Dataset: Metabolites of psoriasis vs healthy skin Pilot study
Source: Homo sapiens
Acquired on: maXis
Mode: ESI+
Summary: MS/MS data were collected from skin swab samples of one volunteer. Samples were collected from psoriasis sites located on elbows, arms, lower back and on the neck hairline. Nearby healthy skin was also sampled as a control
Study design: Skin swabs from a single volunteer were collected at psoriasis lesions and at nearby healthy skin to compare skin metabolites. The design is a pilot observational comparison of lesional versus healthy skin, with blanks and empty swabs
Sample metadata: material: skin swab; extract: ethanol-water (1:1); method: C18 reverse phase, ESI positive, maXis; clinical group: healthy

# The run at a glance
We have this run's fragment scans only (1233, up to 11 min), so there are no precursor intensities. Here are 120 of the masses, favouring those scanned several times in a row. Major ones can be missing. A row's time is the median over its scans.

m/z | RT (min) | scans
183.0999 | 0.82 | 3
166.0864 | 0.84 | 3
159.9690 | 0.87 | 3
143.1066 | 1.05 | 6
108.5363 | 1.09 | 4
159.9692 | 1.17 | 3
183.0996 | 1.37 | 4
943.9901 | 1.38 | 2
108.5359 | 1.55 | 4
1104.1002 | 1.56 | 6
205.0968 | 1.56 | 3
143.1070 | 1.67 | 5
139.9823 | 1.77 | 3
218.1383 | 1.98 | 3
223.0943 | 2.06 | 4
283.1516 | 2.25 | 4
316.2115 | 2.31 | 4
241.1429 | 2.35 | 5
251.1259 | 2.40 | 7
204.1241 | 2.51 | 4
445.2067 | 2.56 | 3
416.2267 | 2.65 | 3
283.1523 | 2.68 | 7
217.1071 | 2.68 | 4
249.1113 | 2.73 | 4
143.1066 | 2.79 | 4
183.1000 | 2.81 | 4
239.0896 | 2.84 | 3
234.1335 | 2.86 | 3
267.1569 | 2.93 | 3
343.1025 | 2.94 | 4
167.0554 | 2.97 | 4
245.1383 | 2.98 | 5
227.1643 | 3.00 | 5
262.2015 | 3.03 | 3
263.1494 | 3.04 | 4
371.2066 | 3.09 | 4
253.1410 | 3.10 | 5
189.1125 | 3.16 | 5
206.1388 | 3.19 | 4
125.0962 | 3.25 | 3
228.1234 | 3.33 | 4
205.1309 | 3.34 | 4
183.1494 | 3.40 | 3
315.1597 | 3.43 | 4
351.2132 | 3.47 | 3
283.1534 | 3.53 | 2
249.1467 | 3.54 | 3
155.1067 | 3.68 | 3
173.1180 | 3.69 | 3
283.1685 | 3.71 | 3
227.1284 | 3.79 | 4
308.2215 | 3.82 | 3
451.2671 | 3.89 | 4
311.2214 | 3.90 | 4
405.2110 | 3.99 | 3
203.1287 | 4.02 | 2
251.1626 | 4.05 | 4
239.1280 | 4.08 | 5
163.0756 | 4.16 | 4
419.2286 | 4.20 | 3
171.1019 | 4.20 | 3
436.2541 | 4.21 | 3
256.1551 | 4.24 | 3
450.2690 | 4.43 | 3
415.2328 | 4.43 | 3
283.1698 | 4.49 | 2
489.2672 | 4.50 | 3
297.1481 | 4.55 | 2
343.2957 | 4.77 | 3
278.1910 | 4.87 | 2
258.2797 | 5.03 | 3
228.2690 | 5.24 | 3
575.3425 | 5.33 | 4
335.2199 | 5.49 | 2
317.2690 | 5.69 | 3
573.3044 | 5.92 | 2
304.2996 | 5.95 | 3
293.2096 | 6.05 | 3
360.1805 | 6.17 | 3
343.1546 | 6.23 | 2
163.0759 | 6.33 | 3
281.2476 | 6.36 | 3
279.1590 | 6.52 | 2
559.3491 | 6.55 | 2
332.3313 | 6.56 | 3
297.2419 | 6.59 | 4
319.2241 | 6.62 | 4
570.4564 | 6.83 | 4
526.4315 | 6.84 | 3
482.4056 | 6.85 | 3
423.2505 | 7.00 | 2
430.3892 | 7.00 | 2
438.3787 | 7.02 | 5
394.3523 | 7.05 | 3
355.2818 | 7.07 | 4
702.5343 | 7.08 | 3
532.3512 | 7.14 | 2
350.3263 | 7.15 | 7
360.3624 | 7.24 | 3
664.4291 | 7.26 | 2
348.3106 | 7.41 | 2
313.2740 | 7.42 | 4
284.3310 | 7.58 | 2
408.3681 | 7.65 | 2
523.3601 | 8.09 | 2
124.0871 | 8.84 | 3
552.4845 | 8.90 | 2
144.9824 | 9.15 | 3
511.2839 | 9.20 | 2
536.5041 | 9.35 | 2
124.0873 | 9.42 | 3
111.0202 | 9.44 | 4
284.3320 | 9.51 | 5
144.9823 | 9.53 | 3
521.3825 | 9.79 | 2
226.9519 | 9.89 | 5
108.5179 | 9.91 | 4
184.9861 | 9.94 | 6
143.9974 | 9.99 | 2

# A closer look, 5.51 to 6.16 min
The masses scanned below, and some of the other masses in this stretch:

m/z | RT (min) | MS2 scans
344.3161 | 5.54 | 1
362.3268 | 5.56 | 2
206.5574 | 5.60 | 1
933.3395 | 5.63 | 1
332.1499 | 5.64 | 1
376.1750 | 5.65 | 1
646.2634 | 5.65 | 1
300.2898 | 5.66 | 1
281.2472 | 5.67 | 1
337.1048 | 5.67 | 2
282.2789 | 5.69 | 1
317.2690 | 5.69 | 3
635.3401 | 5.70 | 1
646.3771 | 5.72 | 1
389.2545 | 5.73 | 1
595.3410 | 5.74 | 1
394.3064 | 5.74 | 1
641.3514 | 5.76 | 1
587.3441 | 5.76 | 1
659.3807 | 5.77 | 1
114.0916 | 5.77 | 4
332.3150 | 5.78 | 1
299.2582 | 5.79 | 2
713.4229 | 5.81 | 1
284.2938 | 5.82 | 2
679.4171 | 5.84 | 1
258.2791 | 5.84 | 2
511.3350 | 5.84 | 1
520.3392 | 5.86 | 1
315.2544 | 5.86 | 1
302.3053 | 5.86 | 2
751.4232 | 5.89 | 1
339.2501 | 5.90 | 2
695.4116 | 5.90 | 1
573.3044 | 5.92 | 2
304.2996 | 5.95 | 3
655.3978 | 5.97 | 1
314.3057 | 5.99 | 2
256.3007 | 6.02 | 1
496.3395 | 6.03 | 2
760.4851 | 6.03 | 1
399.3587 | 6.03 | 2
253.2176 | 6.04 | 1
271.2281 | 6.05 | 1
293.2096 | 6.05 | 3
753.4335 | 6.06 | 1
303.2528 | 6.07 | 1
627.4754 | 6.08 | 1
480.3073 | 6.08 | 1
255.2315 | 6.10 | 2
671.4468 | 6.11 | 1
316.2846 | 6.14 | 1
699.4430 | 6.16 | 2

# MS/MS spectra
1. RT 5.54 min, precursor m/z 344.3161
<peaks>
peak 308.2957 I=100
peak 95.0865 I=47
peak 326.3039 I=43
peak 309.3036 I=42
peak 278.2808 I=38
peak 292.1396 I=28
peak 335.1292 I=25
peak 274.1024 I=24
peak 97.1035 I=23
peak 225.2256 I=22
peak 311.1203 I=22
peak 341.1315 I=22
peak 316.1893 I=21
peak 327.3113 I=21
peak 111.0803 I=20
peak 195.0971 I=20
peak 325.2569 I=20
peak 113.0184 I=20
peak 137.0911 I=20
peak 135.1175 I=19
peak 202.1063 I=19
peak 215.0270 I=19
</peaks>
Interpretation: Ion formula C20H42NO3+; adduct and structure open. Some main peaks are unassigned, so the spectrum may be mixed.

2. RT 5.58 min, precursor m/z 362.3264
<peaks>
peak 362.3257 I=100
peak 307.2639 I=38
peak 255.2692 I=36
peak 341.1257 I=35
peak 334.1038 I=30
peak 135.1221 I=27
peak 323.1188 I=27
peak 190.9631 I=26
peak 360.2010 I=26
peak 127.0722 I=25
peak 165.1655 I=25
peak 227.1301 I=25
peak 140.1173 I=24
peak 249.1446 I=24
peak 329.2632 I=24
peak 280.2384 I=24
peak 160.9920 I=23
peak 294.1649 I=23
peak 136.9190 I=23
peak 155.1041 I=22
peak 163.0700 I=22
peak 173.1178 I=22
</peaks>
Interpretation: Ion formula probably C20H44NO4+. Some main peaks are unassigned, so the spectrum may be mixed.

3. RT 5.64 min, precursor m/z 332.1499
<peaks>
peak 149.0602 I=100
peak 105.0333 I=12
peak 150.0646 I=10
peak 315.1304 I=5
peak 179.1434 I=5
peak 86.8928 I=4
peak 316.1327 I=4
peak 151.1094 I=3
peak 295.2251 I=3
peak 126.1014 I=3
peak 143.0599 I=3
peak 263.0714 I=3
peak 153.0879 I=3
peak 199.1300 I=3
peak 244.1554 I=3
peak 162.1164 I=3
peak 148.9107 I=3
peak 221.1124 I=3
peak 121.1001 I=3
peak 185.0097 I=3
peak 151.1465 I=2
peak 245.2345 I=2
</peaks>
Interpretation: Ion formula probably C18H22NO5+. A better scan would help confirm this. Estimated probability 0.78.
Assigned peaks: 105.0333 C7H5O+ | 149.0602 C9H9O2+ | 179.1434 C12H19O+

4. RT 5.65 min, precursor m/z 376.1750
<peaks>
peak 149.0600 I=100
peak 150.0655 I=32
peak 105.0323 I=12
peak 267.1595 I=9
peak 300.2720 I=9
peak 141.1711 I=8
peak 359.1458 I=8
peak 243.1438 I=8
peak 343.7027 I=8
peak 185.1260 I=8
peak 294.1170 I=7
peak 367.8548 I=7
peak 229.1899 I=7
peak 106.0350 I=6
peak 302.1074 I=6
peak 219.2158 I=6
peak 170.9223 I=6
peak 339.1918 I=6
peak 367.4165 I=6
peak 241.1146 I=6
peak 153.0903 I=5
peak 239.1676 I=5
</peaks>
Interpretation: Likely Triethylene glycol dibenzoate, O=C(OCCOCCOCCOC(=O)c1ccccc1)c1ccccc1 (C20H22O6, [M+NH4]+). A better scan would help confirm this. Estimated probability 0.89.
Assigned peaks: 149.0600 C9H9O2+ | 153.0903 C9H13O2+ | 267.1595 C15H23O4+
Chance of each structure for C20H22O6 [M+NH4]+: Triethylene glycol dibenzoate, O=C(OCCOCCOCCOC(=O)c1ccccc1)c1ccccc1, p=89% | none of these, p=11%

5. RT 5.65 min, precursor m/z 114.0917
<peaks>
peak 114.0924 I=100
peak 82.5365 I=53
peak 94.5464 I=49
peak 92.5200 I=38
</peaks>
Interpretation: Ion formula probably C6H12NO+. A better scan would help confirm this. Some main peaks are unassigned, so the spectrum may be mixed.

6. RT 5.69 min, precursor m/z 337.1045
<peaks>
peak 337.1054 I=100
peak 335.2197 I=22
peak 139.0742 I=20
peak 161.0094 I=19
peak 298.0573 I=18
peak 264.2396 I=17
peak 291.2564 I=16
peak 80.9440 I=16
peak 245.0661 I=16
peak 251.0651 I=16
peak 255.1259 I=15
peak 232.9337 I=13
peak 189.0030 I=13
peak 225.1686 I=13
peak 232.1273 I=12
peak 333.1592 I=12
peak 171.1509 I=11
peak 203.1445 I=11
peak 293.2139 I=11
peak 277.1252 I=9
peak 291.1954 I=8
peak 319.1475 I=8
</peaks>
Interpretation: Ion formula probably C18H18NaO5+. This ion alone may not settle the call. Some main peaks are unassigned, so the spectrum may be mixed.

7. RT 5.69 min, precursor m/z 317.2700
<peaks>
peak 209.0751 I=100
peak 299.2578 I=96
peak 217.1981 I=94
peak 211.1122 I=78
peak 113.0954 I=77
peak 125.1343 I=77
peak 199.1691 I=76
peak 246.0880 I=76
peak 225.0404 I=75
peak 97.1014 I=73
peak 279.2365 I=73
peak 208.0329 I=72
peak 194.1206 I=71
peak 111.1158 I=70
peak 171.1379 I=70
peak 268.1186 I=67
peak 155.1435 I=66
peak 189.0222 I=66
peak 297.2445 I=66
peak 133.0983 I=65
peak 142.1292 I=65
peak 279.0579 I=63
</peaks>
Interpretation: Ion formula probably C18H37O4+. A better scan would help confirm this. Some main peaks are unassigned, so the spectrum may be mixed.

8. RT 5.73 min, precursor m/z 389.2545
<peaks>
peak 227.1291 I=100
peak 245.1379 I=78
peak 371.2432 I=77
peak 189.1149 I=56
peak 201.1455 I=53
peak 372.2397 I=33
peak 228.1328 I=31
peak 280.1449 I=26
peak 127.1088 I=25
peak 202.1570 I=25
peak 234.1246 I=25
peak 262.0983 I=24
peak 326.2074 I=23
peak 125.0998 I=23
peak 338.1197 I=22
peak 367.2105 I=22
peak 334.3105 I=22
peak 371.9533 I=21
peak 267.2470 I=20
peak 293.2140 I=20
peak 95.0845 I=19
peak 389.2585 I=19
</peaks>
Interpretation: Neutral losses: H2O to 371.2432. No confident formula. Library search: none.

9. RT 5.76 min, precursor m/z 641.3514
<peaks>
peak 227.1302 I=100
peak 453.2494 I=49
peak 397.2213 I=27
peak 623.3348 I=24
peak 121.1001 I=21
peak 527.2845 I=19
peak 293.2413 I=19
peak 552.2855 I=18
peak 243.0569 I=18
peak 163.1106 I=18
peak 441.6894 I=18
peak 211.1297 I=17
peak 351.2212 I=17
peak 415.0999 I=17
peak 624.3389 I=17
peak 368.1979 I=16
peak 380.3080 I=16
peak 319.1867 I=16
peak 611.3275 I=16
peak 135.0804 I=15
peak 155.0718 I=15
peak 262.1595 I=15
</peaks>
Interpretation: Fragments with one fitting formula: 135.0804 C9H11O+. No confident formula. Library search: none.

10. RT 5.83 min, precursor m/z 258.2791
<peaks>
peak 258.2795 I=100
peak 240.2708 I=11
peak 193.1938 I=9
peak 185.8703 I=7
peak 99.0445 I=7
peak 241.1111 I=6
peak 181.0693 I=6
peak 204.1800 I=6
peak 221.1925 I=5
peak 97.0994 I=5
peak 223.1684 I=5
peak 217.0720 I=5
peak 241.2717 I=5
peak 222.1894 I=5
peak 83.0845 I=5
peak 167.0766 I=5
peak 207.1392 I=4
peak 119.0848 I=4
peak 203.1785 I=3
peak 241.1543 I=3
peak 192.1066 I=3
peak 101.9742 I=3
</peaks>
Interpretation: No confident formula. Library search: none.

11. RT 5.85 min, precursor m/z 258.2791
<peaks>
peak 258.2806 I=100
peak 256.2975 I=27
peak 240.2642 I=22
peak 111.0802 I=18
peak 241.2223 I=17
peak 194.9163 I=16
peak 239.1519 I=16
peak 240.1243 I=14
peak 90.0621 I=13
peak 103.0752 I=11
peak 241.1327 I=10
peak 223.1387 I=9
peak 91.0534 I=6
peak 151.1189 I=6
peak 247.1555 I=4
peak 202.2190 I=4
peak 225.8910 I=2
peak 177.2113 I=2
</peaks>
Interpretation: No confident formula. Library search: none.

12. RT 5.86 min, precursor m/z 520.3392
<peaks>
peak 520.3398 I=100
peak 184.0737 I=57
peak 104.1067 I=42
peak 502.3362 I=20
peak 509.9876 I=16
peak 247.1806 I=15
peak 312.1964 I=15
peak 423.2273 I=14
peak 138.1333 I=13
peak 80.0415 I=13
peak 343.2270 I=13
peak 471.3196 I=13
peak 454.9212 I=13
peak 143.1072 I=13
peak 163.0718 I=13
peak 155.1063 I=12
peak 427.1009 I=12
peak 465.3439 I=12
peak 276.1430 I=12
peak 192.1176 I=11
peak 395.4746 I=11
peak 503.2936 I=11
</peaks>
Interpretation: Fragments are those of a lysophosphatidylcholine. Mass fits LPC 18:2, C26H50NO7P, as [M+H]+. Double-bond position and branching are not determined.
Assigned peaks: 104.1067 C5H14NO+ | 143.1072 C8H15O2+ | 155.1063 C9H15O2+ | 184.0737 C5H15NO4P+ | 520.3398 precursor

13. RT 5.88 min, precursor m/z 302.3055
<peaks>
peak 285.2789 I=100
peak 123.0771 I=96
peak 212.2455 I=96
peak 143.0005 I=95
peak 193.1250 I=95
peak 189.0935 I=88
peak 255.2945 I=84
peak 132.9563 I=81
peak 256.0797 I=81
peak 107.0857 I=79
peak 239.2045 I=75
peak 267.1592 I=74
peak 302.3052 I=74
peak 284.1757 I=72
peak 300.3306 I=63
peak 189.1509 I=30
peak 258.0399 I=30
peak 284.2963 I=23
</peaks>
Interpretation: Ion formula C18H40NO2+; adduct and structure open. Some main peaks are unassigned, so the spectrum may be mixed.

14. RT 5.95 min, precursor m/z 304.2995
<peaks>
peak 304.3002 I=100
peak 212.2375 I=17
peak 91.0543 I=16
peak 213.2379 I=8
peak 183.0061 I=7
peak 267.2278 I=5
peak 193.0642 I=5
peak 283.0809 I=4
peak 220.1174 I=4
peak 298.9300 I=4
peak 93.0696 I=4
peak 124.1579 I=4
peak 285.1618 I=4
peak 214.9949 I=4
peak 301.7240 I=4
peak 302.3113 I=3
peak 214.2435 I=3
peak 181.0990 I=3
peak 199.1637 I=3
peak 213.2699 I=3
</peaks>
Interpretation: Ion formula probably C21H38N+.

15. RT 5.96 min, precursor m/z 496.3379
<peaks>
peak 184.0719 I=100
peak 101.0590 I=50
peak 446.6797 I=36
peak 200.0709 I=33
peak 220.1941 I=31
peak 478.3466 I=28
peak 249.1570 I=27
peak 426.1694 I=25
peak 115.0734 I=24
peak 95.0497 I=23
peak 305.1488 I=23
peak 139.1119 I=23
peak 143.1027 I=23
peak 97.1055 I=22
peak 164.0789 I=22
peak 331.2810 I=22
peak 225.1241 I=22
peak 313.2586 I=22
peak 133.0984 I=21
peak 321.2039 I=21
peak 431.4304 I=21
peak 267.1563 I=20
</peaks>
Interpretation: Ion formula probably C24H51NO7P+. A better scan would help confirm this.

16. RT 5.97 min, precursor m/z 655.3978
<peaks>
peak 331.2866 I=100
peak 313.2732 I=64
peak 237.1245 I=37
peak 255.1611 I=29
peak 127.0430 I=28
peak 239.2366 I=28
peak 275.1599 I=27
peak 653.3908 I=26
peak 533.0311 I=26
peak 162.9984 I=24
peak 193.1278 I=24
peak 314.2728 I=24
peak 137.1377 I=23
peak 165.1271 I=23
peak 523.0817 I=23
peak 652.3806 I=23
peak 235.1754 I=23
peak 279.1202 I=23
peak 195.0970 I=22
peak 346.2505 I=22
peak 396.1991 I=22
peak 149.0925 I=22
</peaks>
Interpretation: Fragments with one fitting formula: 165.1271 C11H17O+, 149.0925 C5H13N2O3+. No confident formula. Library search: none.

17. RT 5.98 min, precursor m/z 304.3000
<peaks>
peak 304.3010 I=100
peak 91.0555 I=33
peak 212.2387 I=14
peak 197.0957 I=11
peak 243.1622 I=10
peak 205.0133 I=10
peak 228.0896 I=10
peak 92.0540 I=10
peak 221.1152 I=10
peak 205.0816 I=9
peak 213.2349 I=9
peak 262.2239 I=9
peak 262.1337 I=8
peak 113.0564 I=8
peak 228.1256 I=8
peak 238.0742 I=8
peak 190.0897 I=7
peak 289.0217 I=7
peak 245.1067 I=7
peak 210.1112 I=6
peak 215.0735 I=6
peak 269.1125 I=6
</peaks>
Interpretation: Ion formula probably C21H38N+.

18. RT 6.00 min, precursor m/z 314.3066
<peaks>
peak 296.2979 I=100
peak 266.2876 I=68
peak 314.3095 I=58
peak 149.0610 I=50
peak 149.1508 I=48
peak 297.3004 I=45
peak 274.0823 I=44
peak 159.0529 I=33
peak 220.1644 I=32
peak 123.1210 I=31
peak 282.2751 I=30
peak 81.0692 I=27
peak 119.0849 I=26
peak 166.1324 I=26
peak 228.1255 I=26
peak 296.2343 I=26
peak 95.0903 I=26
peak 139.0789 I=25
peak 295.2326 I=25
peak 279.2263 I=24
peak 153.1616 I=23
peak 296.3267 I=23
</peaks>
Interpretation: Fragments with one fitting formula: 81.0692 C6H9+. No confident formula. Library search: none.

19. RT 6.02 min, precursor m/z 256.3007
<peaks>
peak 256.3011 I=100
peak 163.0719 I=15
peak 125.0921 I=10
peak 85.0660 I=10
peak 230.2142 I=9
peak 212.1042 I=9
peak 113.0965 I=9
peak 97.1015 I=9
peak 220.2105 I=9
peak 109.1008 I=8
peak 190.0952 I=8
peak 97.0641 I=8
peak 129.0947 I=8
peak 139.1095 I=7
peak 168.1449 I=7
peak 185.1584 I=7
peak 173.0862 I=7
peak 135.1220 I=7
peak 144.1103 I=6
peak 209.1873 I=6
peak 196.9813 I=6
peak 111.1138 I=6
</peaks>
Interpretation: No confident formula. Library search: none.

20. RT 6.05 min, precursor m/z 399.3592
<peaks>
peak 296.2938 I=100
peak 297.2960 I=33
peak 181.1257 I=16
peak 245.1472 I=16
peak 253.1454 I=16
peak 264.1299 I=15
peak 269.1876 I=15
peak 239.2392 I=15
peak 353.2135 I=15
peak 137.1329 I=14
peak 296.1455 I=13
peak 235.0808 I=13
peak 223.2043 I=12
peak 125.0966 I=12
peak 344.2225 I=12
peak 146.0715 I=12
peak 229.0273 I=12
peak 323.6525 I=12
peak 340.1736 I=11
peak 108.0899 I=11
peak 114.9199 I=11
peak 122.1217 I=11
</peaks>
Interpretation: Ion C23H47N2O3+, likely [M+H]+ of C23H46N2O3; structure open.

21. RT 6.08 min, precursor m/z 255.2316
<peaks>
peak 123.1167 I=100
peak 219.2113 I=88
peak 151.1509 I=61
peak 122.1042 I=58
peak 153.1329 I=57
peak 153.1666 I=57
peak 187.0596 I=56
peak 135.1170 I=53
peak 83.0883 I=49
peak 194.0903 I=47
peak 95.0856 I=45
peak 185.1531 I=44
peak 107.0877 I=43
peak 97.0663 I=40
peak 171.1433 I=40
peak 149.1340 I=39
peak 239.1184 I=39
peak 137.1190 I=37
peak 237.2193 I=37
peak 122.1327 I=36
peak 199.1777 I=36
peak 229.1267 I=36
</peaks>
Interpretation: Ion formula C16H31O2+; adduct and structure open. Some main peaks are unassigned, so the spectrum may be mixed.

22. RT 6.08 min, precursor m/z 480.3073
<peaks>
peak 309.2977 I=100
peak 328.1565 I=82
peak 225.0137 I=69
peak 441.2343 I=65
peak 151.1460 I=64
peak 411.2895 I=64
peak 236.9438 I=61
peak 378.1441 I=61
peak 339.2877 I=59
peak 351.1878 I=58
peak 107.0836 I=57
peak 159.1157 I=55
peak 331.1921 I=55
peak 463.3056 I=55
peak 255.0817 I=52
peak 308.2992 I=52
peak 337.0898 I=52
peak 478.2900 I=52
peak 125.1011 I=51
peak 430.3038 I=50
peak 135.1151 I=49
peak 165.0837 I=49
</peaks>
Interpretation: lysophosphatidylethanolamine; LPE 18:1; C23H46NO7P; [M+H]+.

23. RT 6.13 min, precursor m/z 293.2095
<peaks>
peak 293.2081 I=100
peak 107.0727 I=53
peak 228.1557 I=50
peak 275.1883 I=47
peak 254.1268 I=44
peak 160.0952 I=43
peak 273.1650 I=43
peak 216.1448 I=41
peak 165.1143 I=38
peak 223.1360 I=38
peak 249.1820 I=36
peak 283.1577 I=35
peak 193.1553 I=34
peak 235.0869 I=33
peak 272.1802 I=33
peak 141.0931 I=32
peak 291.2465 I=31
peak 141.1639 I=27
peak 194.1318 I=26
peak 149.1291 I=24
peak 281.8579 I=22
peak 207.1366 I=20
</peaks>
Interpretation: Ion formula probably C16H30NaO3+. This ion alone may not settle the call. Some main peaks are unassigned, so the spectrum may be mixed.

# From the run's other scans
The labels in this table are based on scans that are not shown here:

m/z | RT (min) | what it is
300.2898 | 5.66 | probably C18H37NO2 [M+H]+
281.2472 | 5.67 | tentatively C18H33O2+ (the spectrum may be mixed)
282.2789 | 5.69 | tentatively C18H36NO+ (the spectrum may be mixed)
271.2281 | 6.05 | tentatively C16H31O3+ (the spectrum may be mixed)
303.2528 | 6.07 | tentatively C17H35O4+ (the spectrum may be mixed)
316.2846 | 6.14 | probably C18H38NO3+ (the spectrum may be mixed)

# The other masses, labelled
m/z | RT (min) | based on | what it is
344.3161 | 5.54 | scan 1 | probably C20H42NO3+ (the spectrum may be mixed)
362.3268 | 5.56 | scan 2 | tentatively C20H44NO4+ (the spectrum may be mixed)
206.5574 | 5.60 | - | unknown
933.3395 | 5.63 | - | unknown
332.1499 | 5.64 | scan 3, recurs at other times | tentatively C18H22NO5+ (perhaps background, or a peak's tail)
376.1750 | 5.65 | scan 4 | likely Triethylene glycol dibenzoate, C20H22O6 [M+NH4]+, usually a lab contaminant
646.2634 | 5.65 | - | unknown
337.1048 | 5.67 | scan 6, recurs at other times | tentatively C18H18NaO5+ (the spectrum may be mixed) (perhaps background, or a peak's tail)
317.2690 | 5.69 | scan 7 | tentatively C18H37O4+ (the spectrum may be mixed)
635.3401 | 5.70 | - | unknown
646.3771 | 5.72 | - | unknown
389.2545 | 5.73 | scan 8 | unknown
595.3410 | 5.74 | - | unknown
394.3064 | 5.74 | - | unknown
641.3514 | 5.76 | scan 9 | unknown
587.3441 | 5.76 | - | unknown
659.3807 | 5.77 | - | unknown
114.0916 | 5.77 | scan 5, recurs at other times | tentatively C6H12NO+ (the spectrum may be mixed) (perhaps background, or a peak's tail)
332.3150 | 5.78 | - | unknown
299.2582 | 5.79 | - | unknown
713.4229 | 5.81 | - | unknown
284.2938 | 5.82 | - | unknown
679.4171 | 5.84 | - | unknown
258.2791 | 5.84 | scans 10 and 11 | unknown
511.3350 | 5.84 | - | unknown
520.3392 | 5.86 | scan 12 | LPC 18:2, C26H50NO7P [M+H]+
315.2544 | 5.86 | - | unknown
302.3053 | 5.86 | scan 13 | probably C18H40NO2+ (the spectrum may be mixed)
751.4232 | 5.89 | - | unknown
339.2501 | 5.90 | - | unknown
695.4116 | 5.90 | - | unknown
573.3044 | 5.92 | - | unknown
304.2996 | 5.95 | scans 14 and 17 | tentatively C21H38N+
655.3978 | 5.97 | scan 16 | unknown
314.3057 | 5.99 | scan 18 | unknown
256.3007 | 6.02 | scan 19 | unknown
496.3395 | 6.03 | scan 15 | tentatively C24H51NO7P+
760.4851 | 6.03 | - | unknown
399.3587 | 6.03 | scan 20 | probably C23H46N2O3 [M+H]+
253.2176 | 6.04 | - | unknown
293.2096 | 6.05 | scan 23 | tentatively C16H30NaO3+ (the spectrum may be mixed)
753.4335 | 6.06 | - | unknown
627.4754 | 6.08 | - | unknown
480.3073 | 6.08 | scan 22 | LPE 18:1, C23H46NO7P [M+H]+
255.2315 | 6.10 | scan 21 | probably C16H31O2+ (the spectrum may be mixed)
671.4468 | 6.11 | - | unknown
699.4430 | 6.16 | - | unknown